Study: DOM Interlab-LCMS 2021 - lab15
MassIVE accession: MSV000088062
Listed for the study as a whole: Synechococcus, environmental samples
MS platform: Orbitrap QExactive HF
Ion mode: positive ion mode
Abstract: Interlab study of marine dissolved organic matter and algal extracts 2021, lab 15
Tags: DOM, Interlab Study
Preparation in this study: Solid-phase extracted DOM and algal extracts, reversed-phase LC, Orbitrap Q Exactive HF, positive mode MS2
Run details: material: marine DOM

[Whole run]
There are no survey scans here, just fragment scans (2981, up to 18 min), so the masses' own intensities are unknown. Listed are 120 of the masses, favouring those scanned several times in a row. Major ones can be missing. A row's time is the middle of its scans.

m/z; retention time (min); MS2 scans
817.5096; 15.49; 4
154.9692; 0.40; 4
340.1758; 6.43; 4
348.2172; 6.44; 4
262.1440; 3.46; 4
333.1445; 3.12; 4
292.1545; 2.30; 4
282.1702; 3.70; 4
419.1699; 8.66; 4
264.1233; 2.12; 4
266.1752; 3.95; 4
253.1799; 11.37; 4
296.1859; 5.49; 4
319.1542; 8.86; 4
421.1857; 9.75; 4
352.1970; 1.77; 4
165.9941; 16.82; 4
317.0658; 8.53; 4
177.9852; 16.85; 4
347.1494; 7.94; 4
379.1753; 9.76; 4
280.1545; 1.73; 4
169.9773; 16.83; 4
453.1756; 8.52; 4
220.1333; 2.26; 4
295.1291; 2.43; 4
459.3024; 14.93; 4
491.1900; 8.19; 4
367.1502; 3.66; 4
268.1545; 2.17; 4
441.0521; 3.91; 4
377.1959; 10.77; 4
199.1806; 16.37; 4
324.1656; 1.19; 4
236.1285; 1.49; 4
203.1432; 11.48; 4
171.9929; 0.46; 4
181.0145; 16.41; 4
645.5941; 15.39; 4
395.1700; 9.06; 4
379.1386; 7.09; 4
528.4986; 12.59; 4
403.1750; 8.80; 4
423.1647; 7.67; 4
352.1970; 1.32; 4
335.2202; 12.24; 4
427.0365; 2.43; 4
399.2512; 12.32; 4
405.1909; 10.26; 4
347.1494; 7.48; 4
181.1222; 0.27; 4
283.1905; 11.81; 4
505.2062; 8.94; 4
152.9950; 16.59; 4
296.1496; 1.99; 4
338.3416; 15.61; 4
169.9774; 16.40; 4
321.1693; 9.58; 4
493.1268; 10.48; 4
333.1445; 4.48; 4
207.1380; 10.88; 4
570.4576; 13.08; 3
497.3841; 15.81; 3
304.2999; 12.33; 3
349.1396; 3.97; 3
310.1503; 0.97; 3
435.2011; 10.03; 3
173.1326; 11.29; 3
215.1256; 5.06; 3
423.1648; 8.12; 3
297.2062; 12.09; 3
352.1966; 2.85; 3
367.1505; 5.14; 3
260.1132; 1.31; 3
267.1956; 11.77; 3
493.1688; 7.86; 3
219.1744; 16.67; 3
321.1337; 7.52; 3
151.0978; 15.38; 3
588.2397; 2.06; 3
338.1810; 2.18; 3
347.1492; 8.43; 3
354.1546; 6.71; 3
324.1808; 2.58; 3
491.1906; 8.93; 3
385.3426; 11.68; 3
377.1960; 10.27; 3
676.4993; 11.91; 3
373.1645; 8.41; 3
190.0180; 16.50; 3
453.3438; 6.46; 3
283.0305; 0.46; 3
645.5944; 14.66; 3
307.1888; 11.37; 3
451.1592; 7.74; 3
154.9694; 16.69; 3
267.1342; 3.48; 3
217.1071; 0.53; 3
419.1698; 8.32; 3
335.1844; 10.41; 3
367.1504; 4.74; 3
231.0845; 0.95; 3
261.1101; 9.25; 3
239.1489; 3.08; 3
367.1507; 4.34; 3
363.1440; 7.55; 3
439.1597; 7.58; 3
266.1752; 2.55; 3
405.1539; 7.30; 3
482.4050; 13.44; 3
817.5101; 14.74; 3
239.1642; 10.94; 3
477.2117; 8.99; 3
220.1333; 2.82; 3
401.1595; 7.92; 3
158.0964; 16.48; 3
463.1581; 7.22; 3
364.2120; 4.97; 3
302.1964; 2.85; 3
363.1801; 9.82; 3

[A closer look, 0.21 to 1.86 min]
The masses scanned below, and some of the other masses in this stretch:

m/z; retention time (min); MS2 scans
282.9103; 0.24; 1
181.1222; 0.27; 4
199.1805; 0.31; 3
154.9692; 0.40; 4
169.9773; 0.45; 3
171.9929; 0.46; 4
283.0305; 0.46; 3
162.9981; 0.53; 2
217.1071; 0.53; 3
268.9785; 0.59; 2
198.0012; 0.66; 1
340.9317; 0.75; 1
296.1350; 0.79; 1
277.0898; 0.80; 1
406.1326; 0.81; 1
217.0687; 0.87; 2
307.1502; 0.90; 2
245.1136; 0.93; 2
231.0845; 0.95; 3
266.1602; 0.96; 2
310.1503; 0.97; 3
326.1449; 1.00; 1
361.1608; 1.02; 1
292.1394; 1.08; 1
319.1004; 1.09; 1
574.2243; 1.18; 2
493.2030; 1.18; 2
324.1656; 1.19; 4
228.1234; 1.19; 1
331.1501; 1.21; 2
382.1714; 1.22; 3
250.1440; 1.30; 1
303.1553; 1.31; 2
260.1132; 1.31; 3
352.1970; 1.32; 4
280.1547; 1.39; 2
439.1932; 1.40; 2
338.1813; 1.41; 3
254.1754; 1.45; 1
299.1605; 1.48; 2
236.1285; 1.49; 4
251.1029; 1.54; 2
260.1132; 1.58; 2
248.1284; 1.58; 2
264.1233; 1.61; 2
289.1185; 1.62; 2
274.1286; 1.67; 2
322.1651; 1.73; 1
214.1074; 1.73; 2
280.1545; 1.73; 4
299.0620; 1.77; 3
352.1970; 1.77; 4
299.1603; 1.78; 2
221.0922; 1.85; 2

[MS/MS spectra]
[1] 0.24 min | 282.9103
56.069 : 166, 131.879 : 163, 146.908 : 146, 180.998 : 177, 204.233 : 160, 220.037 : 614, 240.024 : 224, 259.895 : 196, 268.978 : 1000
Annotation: Reads as inorganic or metal-containing ion. A better scan would help confirm this. Confidence 0.78.

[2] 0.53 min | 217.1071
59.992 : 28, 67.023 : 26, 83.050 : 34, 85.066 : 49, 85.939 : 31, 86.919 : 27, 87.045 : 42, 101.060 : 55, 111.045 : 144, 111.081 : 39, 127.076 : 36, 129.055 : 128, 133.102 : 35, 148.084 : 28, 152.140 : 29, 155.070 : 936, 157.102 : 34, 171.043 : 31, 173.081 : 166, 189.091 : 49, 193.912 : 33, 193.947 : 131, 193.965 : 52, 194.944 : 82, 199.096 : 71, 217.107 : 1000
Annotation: Likely formula C10H16O5 ([M+H]+, ion C10H17O5+). Confidence 0.84.
Fragment ions:
217.107 C10H17O5+ (precursor)
199.096 C10H15O4+ (loss of H2O)
173.081 C8H13O4+ (loss of C2H4O)
155.070 C8H11O3+ (loss of C2H6O2)
129.055 C6H9O3+ (loss of C4H8O2)
111.081 C7H11O+ (loss of C3H6O4)
111.045 C6H7O2+ (loss of C4H10O3)
101.060 C5H9O2+ (loss of C5H8O3)
87.045 C4H7O2+ (loss of C6H10O3)
85.066 C5H9O+ (loss of C5H8O4)

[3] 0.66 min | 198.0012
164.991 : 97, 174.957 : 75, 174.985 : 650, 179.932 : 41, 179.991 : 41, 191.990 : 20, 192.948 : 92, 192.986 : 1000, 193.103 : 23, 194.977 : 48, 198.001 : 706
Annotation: Reads as calcium adduct ion (CaC5H8N3OS+). Confidence 0.53.

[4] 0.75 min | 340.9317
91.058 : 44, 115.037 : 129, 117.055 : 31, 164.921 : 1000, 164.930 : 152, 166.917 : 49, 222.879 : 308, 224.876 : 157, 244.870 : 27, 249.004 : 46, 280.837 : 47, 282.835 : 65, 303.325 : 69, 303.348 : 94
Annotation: Reads as inorganic or metal-containing ion. Confidence 0.80.

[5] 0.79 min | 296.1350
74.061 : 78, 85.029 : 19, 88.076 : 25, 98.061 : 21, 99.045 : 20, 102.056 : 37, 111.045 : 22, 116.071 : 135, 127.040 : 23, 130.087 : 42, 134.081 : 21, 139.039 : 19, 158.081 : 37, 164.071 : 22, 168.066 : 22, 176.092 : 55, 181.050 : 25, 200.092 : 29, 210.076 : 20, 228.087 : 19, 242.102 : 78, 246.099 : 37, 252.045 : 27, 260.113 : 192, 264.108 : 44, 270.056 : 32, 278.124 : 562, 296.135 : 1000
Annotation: Likely formula C11H21NO8 ([M+H]+, ion C11H22NO8+). Confidence 0.93.
Fragment ions:
296.135 C11H22NO8+ (precursor)
278.124 C11H20NO7+ (loss of H2O)
264.108 C10H18NO7+ (loss of CH4O)
260.113 C11H18NO6+ (loss of 2 H2O)
246.099 C10H16NO6+
242.102 C11H16NO5+ (loss of 3 H2O)
200.092 C9H14NO4+
181.050 C9H9O4+
176.092 C7H14NO4+ (loss of C4H8O4)
158.081 C7H12NO3+ (loss of C4H10O5)
130.087 C6H12NO2+ (loss of C5H10O6)
127.040 C6H7O3+
116.071 C5H10NO2+ (loss of C6H12O6)
102.056 C4H8NO2+ (loss of C7H14O6)
88.076 C4H10NO+
74.061 C3H8NO+

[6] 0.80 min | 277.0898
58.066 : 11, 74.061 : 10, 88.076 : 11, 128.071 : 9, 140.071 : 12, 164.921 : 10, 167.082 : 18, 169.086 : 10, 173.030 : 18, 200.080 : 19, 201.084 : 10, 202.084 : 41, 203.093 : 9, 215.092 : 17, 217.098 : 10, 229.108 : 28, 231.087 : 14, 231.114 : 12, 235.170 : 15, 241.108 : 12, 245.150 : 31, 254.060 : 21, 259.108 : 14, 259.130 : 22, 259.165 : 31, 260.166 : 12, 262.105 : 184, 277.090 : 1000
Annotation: By mass alone: 140.071 C7H10NO2+, 88.076 C4H10NO+, 74.061 C3H8NO+, 58.066 C3H8N+. Formula: undetermined. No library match.

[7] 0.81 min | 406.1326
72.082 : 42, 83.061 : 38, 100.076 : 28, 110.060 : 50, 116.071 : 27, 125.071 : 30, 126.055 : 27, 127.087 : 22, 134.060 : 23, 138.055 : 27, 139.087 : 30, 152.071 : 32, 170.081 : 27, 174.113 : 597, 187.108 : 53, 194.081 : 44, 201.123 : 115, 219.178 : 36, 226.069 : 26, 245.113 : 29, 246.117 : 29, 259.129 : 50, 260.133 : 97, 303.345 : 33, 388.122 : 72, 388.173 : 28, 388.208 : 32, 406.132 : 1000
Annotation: Losses from the precursor: H2O to 388.122. By mass alone: 110.060 C6H8NO+, 83.061 C4H7N2+, 72.082 C4H10N+. Formula: undetermined. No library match.

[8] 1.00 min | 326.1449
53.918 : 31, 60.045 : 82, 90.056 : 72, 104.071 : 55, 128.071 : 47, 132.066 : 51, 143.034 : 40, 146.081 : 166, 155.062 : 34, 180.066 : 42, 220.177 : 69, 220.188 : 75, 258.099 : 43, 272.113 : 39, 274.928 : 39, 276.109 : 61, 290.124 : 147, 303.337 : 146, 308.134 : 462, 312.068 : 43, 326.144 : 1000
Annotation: Ion formula probably C12H24NO9+. Confidence 0.76.
Candidates for C12H23NO9 [M+H]+, with the chance of each:
4-O-Glucopyranosylmoranoline, OCC1NCC(O)C(O)C1OC1OC(CO)C(O)C(O)C1O, p=11%
something else, p=89%
Fragment ions:
326.144 C12H24NO9+ (precursor)
308.134 C12H22NO8+ (loss of H2O)
290.124 C12H20NO7+ (loss of 2 H2O)
276.109 C11H18NO7+
258.099 C11H16NO6+
180.066 C9H10NO3+
146.081 C6H12NO3+ (loss of C6H12O6)
143.034 C6H7O4+
132.066 C5H10NO3+ (loss of C7H14O6)
128.071 C6H10NO2+ (loss of C6H14O7)
104.071 C4H10NO2+
90.056 C3H8NO2+
60.045 C2H6NO+

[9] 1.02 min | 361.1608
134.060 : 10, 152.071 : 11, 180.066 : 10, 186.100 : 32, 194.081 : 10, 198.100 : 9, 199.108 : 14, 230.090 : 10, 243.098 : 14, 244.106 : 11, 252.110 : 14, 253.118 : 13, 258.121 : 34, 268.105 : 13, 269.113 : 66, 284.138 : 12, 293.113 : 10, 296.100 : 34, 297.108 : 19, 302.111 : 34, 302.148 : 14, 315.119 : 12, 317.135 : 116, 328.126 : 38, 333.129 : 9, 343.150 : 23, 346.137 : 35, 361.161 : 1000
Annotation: Likely formula C15H24N2O8 ([M+H]+, ion C15H25N2O8+). Confidence 0.99. Class: Carboxylic acids and derivatives.
Fragment ions:
361.161 C15H25N2O8+ (precursor)
346.137 C14H22N2O8+•
333.129 C13H21N2O8+ (loss of C2H4)
328.126 C14H20N2O7+•
317.135 C13H21N2O7+ (loss of C2H4O)
315.119 C13H19N2O7+ (loss of C2H6O)
302.148 C13H22N2O6+•
302.111 C12H18N2O7+•
296.100 C13H16N2O6+•
284.138 C13H20N2O5+•
269.113 C12H17N2O5+ (loss of C3H8O3)
268.105 C12H16N2O5+•
258.121 C11H18N2O5+•
253.118 C12H17N2O4+ (loss of C3H8O4)
252.110 C12H16N2O4+•
243.098 C10H15N2O5+ (loss of C5H10O3)
199.108 C9H15N2O3+ (loss of C6H10O5)
194.081 C10H12NO3+ (loss of C5H13NO5)
180.066 C9H10NO3+ (loss of C6H15NO5)
152.071 C8H10NO2+
134.060 C8H8NO+

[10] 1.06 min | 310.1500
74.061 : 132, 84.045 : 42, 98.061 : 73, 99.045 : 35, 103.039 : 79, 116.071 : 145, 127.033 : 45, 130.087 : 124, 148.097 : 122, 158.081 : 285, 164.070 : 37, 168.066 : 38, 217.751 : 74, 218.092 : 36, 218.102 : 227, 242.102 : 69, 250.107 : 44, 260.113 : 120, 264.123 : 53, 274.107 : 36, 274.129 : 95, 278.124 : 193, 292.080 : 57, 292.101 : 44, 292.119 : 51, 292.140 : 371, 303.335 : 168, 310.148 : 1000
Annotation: Likely formula C12H23NO8 ([M+H]+, ion C12H24NO8+). Confidence 0.90.
Fragment ions:
310.148 C12H24NO8+ (precursor)
292.140 C12H22NO7+ (loss of H2O)
278.124 C11H20NO7+ (loss of CH4O)
274.129 C12H20NO6+ (loss of 2 H2O)
260.113 C11H18NO6+
242.102 C11H16NO5+
218.102 C9H16NO5+ (loss of C3H8O3)
168.066 C8H10NO3+
164.070 C9H10NO2+
158.081 C7H12NO3+ (loss of C5H12O5)
148.097 C6H14NO3+ (loss of C6H10O5)
130.087 C6H12NO2+ (loss of C6H12O6)
116.071 C5H10NO2+ (loss of C7H14O6)
103.039 C4H7O3+
99.045 C5H7O2+
98.061 C5H8NO+
84.045 C4H6NO+
74.061 C3H8NO+

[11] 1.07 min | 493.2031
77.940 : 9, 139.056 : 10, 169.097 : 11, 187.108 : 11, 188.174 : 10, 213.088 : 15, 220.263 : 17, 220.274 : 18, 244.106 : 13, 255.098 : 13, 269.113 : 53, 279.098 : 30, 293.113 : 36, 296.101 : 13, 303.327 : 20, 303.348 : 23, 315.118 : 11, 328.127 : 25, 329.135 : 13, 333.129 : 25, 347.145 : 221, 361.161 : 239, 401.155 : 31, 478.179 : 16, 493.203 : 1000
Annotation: Losses from the precursor: C5H8O4 to 361.161, C6H10O4 to 347.145. Formula: undetermined. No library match.

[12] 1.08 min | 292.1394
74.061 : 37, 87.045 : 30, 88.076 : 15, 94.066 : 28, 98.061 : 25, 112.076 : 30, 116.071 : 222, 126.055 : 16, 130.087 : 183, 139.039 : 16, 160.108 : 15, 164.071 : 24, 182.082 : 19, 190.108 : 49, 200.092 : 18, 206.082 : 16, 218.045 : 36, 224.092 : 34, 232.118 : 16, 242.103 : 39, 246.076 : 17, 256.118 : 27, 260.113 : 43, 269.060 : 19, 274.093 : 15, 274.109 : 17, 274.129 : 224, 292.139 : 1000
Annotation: The ion is C12H22NO7+. Confidence 0.99.
Fragment ions:
292.139 C12H22NO7+ (precursor)
274.129 C12H20NO6+ (loss of H2O)
260.113 C11H18NO6+ (loss of CH4O)
256.118 C12H18NO5+ (loss of 2 H2O)
242.103 C11H16NO5+
232.118 C10H18NO5+ (loss of C2H4O2)
224.092 C11H14NO4+
206.082 C11H12NO3+
200.092 C9H14NO4+ (loss of C3H8O3)
190.108 C8H16NO4+ (loss of C4H6O3)
182.082 C9H12NO3+
164.071 C9H10NO2+
139.039 C7H7O3+
130.087 C6H12NO2+ (loss of C6H10O5)
126.055 C6H8NO2+ (loss of C6H14O5)
116.071 C5H10NO2+ (loss of C7H12O5)
112.076 C6H10NO+ (loss of C6H12O6)
98.061 C5H8NO+ (loss of C7H14O6)
94.066 C6H8N+ (loss of C6H14O7)
88.076 C4H10NO+
87.045 C4H7O2+
74.061 C3H8NO+

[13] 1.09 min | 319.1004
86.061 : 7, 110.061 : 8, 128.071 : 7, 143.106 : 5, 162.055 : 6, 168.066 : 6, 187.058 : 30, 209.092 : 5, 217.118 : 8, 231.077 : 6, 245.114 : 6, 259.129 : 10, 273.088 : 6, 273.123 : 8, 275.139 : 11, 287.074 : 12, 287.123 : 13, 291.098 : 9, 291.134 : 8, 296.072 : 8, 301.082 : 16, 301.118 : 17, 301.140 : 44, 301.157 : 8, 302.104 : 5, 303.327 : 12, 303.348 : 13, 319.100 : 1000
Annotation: Losses from the precursor: C5H8O4 to 187.058. By mass alone: 110.061 C6H8NO+, 86.061 C4H8NO+. Formula: undetermined. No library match.

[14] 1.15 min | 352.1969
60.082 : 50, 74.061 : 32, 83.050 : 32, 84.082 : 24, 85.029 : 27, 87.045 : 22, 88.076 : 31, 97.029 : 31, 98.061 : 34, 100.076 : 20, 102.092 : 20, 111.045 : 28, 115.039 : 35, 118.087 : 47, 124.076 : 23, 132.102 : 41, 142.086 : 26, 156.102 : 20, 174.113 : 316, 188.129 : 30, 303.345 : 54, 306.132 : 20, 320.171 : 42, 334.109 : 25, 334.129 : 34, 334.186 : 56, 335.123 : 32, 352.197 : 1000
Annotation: The ion is C15H30NO8+. Confidence 0.98.
Fragment ions:
352.197 C15H30NO8+ (precursor)
334.186 C15H28NO7+ (loss of H2O)
320.171 C14H26NO7+ (loss of CH4O)
188.129 C9H18NO3+ (loss of C6H12O5)
174.113 C8H16NO3+ (loss of C7H14O5)
156.102 C8H14NO2+ (loss of C7H16O6)
142.086 C7H12NO2+
132.102 C6H14NO2+
124.076 C7H10NO+
118.087 C5H12NO2+
115.039 C5H7O3+
111.045 C6H7O2+
102.092 C5H12NO+
100.076 C5H10NO+
98.061 C5H8NO+
97.029 C5H5O2+
88.076 C4H10NO+
87.045 C4H7O2+
85.029 C4H5O2+
84.082 C5H10N+
83.050 C5H7O+
74.061 C3H8NO+
60.082 C3H10N+

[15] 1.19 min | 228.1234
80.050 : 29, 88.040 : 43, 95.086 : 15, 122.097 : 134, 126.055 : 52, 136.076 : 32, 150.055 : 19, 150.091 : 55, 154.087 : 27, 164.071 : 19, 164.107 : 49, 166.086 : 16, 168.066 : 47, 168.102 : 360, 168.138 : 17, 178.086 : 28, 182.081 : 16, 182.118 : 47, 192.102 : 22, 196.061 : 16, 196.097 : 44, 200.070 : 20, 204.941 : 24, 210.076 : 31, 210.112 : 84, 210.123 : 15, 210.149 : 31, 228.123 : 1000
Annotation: The ion is C11H18NO4+. Confidence 1.00. Class: Carboxylic acids and derivatives.
Fragment ions:
228.123 C11H18NO4+ (precursor)
210.112 C11H16NO3+ (loss of H2O)
196.097 C10H14NO3+ (loss of CH4O)
192.102 C11H14NO2+ (loss of 2 H2O)
182.118 C10H16NO2+ (loss of CH2O2)
182.081 C9H12NO3+ (loss of C2H6O)
178.086 C10H12NO2+
168.102 C9H14NO2+ (loss of C2H4O2)
168.066 C8H10NO3+ (loss of C3H8O)
166.086 C9H12NO2+ (loss of C2H6O2)
164.107 C10H14NO+ (loss of CH2O2 + H2O)
164.071 C9H10NO2+
154.087 C8H12NO2+ (loss of C3H6O2)
150.091 C9H12NO+ (loss of C2H6O3)
150.055 C8H8NO2+
136.076 C8H10NO+ (loss of C3H8O3)
126.055 C6H8NO2+ (loss of C5H10O2)
122.097 C8H12N+ (loss of C3H6O4)
95.086 C7H11+ (loss of C4H7NO4)
88.040 C3H6NO2+ (loss of C8H12O2)
80.050 C5H6N+ (loss of C6H12O4)

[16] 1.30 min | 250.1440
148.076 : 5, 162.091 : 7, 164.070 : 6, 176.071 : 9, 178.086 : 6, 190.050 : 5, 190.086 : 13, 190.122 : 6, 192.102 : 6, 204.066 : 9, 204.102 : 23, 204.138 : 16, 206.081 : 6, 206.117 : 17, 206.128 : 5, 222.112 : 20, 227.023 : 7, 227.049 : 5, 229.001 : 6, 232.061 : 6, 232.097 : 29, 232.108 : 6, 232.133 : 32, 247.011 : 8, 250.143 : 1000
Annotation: The ion is C14H20NO3+.

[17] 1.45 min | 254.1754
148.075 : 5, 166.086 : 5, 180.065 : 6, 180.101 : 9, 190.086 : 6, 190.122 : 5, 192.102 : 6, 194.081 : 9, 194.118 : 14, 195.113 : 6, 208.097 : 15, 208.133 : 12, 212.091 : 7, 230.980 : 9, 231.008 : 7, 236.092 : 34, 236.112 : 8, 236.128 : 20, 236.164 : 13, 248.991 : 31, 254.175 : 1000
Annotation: Ion formula probably C14H24NO3+. The call may need more than this one scan.

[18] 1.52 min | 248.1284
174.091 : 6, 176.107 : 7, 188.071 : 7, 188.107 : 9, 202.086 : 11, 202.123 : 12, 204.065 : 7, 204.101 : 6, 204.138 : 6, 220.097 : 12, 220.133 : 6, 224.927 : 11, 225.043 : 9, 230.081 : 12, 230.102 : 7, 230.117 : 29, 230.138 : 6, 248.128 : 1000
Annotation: The ion is C14H18NO3+. A better scan would help confirm this.

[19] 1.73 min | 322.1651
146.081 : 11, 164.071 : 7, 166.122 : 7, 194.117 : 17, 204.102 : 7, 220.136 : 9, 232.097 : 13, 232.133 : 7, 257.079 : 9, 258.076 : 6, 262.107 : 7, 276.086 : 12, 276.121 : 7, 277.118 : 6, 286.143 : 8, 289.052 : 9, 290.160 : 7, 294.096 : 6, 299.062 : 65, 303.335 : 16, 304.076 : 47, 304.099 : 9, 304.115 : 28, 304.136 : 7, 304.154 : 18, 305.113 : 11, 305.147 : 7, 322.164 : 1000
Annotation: Ion formula probably C17H24NO5+.

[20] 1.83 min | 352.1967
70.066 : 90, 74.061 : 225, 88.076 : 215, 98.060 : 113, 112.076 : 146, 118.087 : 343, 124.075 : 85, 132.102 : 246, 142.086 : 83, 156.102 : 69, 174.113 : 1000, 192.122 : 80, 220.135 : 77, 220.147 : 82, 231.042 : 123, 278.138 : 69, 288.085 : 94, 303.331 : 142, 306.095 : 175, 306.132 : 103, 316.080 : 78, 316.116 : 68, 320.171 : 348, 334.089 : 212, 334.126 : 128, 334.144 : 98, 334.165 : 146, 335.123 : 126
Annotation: Likely formula C15H29NO8 ([M+H]+, ion C15H30NO8+). Confidence 0.75.
Fragment ions:
320.171 C14H26NO7+ (loss of CH4O)
220.135 C13H18NO2+
174.113 C8H16NO3+ (loss of C7H14O5)
156.102 C8H14NO2+ (loss of C7H16O6)
142.086 C7H12NO2+
132.102 C6H14NO2+
124.075 C7H10NO+
118.087 C5H12NO2+
112.076 C6H10NO+
98.060 C5H8NO+
88.076 C4H10NO+
74.061 C3H8NO+
70.066 C4H8N+

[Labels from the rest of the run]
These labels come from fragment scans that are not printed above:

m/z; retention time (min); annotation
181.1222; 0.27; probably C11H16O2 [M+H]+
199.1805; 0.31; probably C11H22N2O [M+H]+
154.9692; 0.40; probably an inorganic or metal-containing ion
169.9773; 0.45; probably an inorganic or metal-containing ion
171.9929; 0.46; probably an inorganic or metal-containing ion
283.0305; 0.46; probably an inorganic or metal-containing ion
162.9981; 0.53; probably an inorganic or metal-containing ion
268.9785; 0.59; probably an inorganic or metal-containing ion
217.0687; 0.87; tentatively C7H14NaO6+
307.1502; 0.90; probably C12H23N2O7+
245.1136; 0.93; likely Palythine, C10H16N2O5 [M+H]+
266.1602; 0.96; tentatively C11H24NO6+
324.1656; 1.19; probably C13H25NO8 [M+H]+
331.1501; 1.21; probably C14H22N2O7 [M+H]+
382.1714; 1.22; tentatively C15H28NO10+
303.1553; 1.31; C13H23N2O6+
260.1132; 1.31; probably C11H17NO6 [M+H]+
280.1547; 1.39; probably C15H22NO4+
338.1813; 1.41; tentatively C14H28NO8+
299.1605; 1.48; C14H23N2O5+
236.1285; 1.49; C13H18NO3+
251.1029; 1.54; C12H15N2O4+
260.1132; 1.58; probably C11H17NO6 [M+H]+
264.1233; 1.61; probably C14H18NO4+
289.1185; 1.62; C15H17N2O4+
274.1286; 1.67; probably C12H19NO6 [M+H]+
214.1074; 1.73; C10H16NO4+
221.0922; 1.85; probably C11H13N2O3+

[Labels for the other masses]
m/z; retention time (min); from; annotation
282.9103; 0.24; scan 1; probably an inorganic or metal-containing ion
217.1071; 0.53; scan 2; probably C10H16O5 [M+H]+
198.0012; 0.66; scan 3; probably a calcium adduct ion
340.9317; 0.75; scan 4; probably an inorganic or metal-containing ion
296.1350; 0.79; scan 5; probably C11H21NO8 [M+H]+
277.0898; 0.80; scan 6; not assigned
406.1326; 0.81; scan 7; not assigned
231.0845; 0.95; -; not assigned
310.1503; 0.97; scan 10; probably C12H23NO8 [M+H]+
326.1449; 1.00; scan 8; tentatively C12H24NO9+
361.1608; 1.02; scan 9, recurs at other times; probably C15H24N2O8 [M+H]+ (perhaps background, or a peak's tail)
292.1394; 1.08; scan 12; C12H22NO7+
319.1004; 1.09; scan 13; not assigned
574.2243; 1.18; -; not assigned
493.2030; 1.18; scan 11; not assigned
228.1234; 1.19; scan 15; C11H18NO4+
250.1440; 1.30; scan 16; probably C14H20NO3+
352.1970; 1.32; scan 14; C15H30NO8+
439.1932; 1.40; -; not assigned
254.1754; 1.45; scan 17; tentatively C14H24NO3+
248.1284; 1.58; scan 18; probably C14H18NO3+
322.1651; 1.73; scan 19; tentatively C17H24NO5+
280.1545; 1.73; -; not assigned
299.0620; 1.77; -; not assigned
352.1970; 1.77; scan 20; probably C15H29NO8 [M+H]+
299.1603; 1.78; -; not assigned